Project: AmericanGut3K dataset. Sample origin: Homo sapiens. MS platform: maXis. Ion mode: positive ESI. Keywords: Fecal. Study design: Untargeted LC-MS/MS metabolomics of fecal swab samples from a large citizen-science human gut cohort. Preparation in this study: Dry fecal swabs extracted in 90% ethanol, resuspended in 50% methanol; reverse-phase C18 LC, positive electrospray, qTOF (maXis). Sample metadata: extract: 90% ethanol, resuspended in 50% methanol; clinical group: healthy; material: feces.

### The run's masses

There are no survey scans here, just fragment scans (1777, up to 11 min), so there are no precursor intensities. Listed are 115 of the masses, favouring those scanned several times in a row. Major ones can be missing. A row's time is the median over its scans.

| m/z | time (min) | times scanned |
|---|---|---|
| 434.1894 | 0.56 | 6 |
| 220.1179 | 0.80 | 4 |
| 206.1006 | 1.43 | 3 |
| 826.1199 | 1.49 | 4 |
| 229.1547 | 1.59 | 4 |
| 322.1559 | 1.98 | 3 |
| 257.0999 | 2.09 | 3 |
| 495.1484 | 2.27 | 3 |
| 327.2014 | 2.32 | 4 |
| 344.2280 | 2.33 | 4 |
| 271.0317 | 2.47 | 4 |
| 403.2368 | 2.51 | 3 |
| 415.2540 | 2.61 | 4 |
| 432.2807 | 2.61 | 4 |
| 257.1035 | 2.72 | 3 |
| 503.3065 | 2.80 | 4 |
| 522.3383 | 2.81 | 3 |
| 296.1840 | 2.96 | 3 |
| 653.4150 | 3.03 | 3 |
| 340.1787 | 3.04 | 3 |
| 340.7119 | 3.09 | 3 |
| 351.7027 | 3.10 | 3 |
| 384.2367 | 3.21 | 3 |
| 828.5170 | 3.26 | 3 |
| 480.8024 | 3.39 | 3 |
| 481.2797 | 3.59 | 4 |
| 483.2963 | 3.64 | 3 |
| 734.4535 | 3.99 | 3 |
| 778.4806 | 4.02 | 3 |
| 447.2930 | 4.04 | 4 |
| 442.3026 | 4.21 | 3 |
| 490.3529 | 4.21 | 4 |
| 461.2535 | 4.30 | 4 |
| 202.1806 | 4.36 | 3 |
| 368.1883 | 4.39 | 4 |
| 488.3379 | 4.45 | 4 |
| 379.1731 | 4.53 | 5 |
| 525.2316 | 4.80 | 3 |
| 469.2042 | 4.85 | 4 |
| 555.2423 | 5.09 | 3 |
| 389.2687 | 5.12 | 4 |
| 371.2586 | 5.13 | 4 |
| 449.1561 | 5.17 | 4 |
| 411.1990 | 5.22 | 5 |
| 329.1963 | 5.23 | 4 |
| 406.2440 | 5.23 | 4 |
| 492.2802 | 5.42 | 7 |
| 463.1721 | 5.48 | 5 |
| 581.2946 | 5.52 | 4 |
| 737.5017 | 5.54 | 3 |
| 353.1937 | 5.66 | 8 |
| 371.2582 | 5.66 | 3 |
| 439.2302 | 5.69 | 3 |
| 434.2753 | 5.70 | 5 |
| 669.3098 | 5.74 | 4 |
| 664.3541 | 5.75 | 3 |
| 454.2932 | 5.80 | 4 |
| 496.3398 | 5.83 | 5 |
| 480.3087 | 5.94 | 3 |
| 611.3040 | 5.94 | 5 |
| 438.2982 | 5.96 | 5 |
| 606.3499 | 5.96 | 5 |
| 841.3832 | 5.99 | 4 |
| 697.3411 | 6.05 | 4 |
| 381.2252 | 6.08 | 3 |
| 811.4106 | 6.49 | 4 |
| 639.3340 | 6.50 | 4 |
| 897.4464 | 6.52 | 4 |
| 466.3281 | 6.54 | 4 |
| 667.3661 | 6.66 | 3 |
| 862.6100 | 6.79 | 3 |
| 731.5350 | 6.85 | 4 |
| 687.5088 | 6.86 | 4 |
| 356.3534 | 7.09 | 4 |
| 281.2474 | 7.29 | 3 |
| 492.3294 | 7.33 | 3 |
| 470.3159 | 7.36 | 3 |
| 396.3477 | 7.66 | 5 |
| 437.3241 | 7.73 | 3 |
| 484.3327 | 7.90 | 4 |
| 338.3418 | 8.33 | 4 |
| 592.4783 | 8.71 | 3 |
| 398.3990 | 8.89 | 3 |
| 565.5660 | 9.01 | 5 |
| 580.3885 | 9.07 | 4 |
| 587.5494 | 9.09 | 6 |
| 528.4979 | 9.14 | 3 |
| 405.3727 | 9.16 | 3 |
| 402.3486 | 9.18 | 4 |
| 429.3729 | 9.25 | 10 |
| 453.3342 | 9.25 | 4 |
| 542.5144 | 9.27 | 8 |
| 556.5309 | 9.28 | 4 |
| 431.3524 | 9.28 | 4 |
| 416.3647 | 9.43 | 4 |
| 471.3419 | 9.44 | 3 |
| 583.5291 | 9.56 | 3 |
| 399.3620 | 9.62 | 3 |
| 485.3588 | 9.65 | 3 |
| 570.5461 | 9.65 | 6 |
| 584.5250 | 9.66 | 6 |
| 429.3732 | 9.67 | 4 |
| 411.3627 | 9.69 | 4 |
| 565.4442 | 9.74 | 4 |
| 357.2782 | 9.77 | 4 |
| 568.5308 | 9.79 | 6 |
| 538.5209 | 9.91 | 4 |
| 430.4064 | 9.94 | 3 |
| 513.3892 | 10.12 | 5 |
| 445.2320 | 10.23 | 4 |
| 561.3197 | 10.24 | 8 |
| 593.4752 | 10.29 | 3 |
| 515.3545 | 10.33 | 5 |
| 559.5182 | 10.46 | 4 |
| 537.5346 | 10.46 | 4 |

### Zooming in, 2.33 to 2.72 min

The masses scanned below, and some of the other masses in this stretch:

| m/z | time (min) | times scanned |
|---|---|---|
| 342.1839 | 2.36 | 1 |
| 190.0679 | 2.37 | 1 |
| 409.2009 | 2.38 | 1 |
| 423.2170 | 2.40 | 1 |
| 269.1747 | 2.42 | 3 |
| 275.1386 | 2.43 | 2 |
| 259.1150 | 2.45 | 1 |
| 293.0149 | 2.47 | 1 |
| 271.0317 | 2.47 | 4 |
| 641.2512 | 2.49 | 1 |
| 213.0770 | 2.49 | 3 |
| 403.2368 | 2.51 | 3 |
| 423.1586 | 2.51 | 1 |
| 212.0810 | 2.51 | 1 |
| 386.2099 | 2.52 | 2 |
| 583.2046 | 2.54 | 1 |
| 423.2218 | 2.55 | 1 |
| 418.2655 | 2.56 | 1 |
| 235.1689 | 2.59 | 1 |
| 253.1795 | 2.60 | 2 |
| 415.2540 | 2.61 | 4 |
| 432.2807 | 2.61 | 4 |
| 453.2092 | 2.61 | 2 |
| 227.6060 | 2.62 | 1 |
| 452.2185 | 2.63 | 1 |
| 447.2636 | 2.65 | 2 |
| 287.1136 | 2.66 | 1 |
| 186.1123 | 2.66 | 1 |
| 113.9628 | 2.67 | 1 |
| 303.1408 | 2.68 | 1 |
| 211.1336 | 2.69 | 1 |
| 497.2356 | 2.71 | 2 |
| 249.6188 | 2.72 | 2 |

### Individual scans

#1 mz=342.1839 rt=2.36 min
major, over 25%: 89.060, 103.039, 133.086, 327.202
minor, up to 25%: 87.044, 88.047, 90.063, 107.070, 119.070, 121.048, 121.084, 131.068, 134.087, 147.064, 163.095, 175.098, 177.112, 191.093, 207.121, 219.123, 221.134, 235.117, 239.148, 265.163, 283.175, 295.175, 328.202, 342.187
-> Reads as magnesium adduct ion (MgC18H28N3S+).

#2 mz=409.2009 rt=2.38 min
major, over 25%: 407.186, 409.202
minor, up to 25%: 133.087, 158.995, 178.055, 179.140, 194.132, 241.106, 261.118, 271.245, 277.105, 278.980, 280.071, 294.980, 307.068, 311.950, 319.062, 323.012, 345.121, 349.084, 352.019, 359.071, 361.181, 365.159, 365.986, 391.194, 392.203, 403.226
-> Best ion formula, uncertain: C25H29O5+.

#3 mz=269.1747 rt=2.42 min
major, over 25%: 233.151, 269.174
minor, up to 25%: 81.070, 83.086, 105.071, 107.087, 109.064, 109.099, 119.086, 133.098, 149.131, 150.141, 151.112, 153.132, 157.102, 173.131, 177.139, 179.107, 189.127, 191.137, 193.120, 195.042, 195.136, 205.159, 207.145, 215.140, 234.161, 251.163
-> Composition C15H25O4+; not identified further.

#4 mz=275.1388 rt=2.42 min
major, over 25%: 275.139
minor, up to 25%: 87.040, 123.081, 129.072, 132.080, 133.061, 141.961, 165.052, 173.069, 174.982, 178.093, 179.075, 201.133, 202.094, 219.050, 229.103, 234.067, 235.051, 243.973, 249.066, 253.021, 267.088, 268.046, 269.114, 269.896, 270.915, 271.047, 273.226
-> Best ion formula, uncertain: C15H19N2O3+. This scan alone may not settle the call.

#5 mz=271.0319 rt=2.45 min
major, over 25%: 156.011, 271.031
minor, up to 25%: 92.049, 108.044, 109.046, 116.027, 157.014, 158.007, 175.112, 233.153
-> Putatively sulfamethizole (C9H10N4O2S2, [M+H]+): Cc1nnc(NS(=O)(=O)c2ccc(N)cc2)s1. (Benzenoids > Benzene and substituted derivatives).
Peak formulas, by exact mass:
92.049 C6H6N+
108.044 C6H6NO+
116.027 C3H6N3S+
156.011 C6H6NO2S+
271.031 precursor

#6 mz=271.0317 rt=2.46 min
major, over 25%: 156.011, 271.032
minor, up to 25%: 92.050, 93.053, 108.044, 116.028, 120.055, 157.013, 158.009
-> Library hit: sulfamethizole; C9H10N4O2S2; [M+H]+; Cc1nnc(NS(=O)(=O)c2ccc(N)cc2)s1. Belongs to Benzenoids / Benzene and substituted derivatives.
Peak formulas, by exact mass:
92.050 C6H6N+
108.044 C6H6NO+
116.028 C3H6N3S+
156.011 C6H6NO2S+
158.009 C6H8NS2+
271.032 precursor

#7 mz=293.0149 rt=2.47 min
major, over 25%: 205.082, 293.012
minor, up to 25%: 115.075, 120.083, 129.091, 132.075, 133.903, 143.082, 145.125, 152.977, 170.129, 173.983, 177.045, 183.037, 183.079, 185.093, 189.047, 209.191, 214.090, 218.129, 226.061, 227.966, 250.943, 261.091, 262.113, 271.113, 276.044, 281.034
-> Appears at about the same time as scan 5, and together they fit one molecule, C9H10N4O2S2, as [M+H]+ there and [M+Na]+ here. The ion is then C9H10N4NaO2S2+.

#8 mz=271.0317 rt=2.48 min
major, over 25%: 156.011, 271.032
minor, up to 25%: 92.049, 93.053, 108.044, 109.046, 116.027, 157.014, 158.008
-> Putatively sulfamethizole (C9H10N4O2S2, [M+H]+): Cc1nnc(NS(=O)(=O)c2ccc(N)cc2)s1. Class: Benzenoids > Benzene and substituted derivatives.
Peak formulas, by exact mass:
92.049 C6H6N+
108.044 C6H6NO+
116.027 C3H6N3S+
156.011 C6H6NO2S+
158.008 C6H8NS2+
271.032 precursor

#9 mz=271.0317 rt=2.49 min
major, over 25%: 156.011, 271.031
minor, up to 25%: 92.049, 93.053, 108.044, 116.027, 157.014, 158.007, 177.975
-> Level 2: sulfamethizole | C9H10N4O2S2 | [M+H]+ | Cc1nnc(NS(=O)(=O)c2ccc(N)cc2)s1. Class: Benzenoids / Benzene and substituted derivatives.
Peak formulas, by exact mass:
92.049 C6H6N+
108.044 C6H6NO+
116.027 C3H6N3S+
156.011 C6H6NO2S+
271.031 precursor

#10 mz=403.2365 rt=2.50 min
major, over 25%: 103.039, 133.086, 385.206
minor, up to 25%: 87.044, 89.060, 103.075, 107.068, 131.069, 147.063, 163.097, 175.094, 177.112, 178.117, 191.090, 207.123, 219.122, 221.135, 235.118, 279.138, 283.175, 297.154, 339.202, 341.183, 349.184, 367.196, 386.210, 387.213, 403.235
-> Reads as magnesium adduct ion (MgC14H36N4O6Na+).

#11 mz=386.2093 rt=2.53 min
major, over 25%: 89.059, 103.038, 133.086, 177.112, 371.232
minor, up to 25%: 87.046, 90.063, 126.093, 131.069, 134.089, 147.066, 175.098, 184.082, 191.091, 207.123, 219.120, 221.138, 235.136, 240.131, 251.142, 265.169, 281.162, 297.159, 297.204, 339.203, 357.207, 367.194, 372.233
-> Reads as magnesium adduct ion (MgC13H34N2O9+).

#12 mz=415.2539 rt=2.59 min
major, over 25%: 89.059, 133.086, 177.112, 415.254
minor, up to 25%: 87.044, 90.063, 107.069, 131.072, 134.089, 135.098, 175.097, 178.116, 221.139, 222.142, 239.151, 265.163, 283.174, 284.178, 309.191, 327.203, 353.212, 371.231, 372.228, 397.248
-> [M+H]+ of Nonaethylene glycol (C18H38O10); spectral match. OCCOCCOCCOCCOCCOCCOCCOCCOCCO. Compound class: Organic oxygen compounds > Organooxygen compounds.
Peak formulas, by exact mass:
87.044 C4H7O2+
89.059 C4H9O2+
133.086 C6H13O3+
175.097 C8H15O4+
177.112 C8H17O4+
221.139 C10H21O5+
265.163 C12H25O6+
283.174 C12H27O7+
309.191 C14H29O7+
415.254 precursor

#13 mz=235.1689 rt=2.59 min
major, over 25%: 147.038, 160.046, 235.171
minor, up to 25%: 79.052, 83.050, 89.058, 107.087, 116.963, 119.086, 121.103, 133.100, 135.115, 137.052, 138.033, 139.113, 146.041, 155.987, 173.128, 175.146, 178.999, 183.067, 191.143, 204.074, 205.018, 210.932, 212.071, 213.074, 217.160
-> Fragments with one fitting formula: 133.100 C10H13+, 119.086 C9H11+, 83.050 C5H7O+.

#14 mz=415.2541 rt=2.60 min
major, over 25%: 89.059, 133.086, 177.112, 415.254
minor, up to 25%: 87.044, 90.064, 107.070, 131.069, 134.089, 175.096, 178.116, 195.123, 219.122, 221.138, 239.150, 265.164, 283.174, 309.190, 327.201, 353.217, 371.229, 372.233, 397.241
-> [M+H]+, C18H38O10, OCCOCCOCCOCCOCCOCCOCCOCCOCCO, Nonaethylene glycol [level 2]. Class: Organic oxygen compounds > Organooxygen compounds.
Peak formulas, by exact mass:
87.044 C4H7O2+
89.059 C4H9O2+
107.070 C4H11O3+
131.069 C6H11O3+
133.086 C6H13O3+
175.096 C8H15O4+
177.112 C8H17O4+
195.123 C8H19O5+
219.122 C10H19O5+
221.138 C10H21O5+
265.164 C12H25O6+
283.174 C12H27O7+
309.190 C14H29O7+
327.201 C14H31O8+ loss of C4H8O2
353.217 C16H33O8+ loss of C2H6O2
371.229 C16H35O9+ loss of C2H4O
397.241 C18H37O9+ loss of H2O
415.254 precursor

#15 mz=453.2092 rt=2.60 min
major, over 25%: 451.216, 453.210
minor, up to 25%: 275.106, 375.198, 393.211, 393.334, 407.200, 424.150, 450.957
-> Appears at about the same time as scan 12, and the two masses fit one molecule, C18H38O10, as [M+H]+ there and [M+K]+ here. So this ion is probably C18H38KO10+.

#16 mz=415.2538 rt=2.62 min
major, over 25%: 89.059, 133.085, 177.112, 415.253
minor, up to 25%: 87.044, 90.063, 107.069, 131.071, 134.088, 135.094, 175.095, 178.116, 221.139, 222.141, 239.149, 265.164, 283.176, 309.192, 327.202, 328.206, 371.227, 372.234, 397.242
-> Level 2: Nonaethylene glycol | C18H38O10 | [M+H]+ | O(CCOCCO)CCOCCOCCOCCOCCOCCOCCO. Compound class: Organic oxygen compounds > Organooxygen compounds.
Peak formulas, by exact mass:
87.044 C4H7O2+
89.059 C4H9O2+
107.069 C4H11O3+
131.071 C6H11O3+
133.085 C6H13O3+
177.112 C8H17O4+
221.139 C10H21O5+
239.149 C10H23O6+
265.164 C12H25O6+
283.176 C12H27O7+
327.202 C14H31O8+ loss of C4H8O2
371.227 C16H35O9+ loss of C2H4O
397.242 C18H37O9+ loss of H2O
415.253 precursor

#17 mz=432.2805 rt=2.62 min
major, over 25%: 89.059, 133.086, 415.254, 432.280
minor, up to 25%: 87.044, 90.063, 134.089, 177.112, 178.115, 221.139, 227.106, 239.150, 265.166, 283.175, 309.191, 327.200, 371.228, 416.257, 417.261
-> Appears at about the same time as scan 12, and the two masses fit one molecule, C18H38O10, as [M+H]+ there and [M+NH4]+ here. Likely Nonaethylene glycol, OCCOCCOCCOCCOCCOCCOCCOCCOCCO (C18H38O10, [M+NH4]+). Class: Organooxygen compounds.
Ranked candidates for C18H38O10 [M+NH4]+:
Nonaethylene glycol, OCCOCCOCCOCCOCCOCCOCCOCCOCCO 87%
other 13%
Peak formulas, by exact mass:
89.059 C4H9O2+
133.086 C6H13O3+
177.112 C8H17O4+
221.139 C10H21O5+
415.254 C18H39O10+ loss of NH3
432.280 precursor

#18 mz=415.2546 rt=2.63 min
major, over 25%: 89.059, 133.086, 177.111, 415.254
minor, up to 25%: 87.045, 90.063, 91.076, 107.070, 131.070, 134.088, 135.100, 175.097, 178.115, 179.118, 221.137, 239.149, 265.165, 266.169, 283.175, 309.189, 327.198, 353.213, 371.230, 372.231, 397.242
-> C18H38O10, seen as [M+H]+. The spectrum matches Nonaethylene glycol, C(COCCOCCOCCOCCOCCOCCOCCO)OCCO (MSI level 2). Belongs to Organic oxygen compounds > Organooxygen compounds.
Peak formulas, by exact mass:
87.045 C4H7O2+
89.059 C4H9O2+
91.076 C4H11O2+
107.070 C4H11O3+
131.070 C6H11O3+
133.086 C6H13O3+
175.097 C8H15O4+
177.111 C8H17O4+
221.137 C10H21O5+
239.149 C10H23O6+
265.165 C12H25O6+
283.175 C12H27O7+
309.189 C14H29O7+
397.242 C18H37O9+ loss of H2O
415.254 precursor

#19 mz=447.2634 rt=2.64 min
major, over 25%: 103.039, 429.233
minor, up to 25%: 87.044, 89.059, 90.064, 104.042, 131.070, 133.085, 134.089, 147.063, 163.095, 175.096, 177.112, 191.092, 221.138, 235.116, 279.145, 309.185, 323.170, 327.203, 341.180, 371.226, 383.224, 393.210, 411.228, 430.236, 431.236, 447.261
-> Fragments with one fitting formula: 103.039 C4H7O3+, 89.059 C4H9O2+, 87.044 C4H7O2+.

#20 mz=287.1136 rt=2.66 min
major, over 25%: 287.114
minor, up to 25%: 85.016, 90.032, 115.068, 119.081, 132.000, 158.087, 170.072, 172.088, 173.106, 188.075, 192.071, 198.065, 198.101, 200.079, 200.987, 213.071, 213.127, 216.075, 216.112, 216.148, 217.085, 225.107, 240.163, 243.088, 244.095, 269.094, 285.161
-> Best ion formula, uncertain: C14H15N4O3+. Class: Pteridines and derivatives.
Peak formulas, by exact mass:
170.072 C12H10O+•
173.106 C11H13N2+
198.065 C11H8N3O+ loss of C3H7NO2
216.075 C11H10N3O2+ loss of C3H5NO
216.112 C12H14N3O+ loss of C2HNO2
287.114 precursor

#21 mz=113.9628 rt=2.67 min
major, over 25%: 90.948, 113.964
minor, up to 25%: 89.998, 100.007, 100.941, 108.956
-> Reads as inorganic or metal-containing ion.

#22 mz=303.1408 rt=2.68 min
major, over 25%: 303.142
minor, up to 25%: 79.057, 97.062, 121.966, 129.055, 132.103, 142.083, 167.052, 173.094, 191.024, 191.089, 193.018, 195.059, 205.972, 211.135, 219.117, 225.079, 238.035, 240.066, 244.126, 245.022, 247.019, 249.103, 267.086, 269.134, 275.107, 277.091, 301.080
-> Best ion formula, uncertain: C12H24NaO7+. This ion alone may not settle the call.

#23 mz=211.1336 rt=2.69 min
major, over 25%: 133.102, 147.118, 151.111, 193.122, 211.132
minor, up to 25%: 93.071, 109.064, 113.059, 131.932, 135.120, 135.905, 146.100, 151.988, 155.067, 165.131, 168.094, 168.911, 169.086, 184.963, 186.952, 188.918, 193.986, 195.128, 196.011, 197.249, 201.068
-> Likely Jasmonic acid, CCC=CCC1C(=O)CCC1CC(=O)O (C12H18O3, [M+H]+). This scan alone may not settle the call.
Ranked candidates for C12H18O3 [M+H]+:
Jasmonic acid, CCC=CCC1C(=O)CCC1CC(=O)O 78%
other 22%
Peak formulas, by exact mass:
93.071 C7H9+
109.064 C7H9O+
113.059 C6H9O2+ loss of C6H10O
133.102 C10H13+ loss of C2H6O3
151.111 C10H15O+ loss of C2H4O2
169.086 C9H13O3+ loss of C3H6
193.122 C12H17O2+ loss of H2O
211.132 precursor

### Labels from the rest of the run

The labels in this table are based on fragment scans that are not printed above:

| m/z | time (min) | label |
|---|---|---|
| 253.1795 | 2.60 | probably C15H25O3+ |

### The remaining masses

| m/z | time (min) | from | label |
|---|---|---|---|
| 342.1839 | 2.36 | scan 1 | probably a magnesium adduct ion |
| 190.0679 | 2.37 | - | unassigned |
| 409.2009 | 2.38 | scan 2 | tentatively C25H29O5+ |
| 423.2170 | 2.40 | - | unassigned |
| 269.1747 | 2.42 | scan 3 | probably C15H25O4+ |
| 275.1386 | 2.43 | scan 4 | tentatively C15H19N2O3+ |
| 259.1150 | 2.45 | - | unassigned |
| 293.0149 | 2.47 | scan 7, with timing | probably [M+Na]+ of the molecule that gives 271.0317 (putatively sulfamethizole), often an added standard |
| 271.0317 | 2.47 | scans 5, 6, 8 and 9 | putatively sulfamethizole, C9H10N4O2S2 [M+H]+, often an added standard |
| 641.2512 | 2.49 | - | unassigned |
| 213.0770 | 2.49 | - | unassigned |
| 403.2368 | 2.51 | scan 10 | probably a magnesium adduct ion |
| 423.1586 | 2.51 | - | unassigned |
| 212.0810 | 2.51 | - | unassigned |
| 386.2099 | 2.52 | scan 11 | probably a magnesium adduct ion |
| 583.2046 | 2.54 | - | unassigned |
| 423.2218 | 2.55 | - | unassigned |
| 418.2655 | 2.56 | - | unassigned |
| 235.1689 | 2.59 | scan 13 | unassigned |
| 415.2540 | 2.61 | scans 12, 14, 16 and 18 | putatively Nonaethylene glycol, C18H38O10 [M+H]+, usually a lab contaminant |
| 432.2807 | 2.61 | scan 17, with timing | probably [M+NH4]+ of the molecule that gives 415.2540 (putatively Nonaethylene glycol), usually a lab contaminant |
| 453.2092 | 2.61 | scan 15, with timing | probably [M+K]+ of the molecule that gives 415.2540 (putatively Nonaethylene glycol), usually a lab contaminant |
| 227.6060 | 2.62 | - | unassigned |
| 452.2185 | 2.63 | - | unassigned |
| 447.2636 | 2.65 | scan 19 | unassigned |
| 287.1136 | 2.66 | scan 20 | tentatively C14H15N4O3+ |
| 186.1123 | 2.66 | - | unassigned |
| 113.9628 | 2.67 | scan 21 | probably an inorganic or metal-containing ion |
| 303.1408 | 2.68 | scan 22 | tentatively C12H24NaO7+ |
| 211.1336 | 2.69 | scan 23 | likely Jasmonic acid, C12H18O3 [M+H]+ |
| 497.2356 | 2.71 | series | probably an ethoxylated polymer, in a series with steps of C2H4O |
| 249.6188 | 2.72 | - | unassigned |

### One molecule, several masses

- At 2.47 min, 2 masses probably come from one molecule, putatively sulfamethizole (C9H10N4O2S2), often an added standard: 271.0317 [M+H]+ and 293.0149 [M+Na]+.
- At 2.61 min, 3 masses probably come from one molecule, putatively Nonaethylene glycol (C18H38O10), usually a lab contaminant: 415.2540 [M+H]+, 432.2807 [M+NH4]+ and 453.2092 [M+K]+.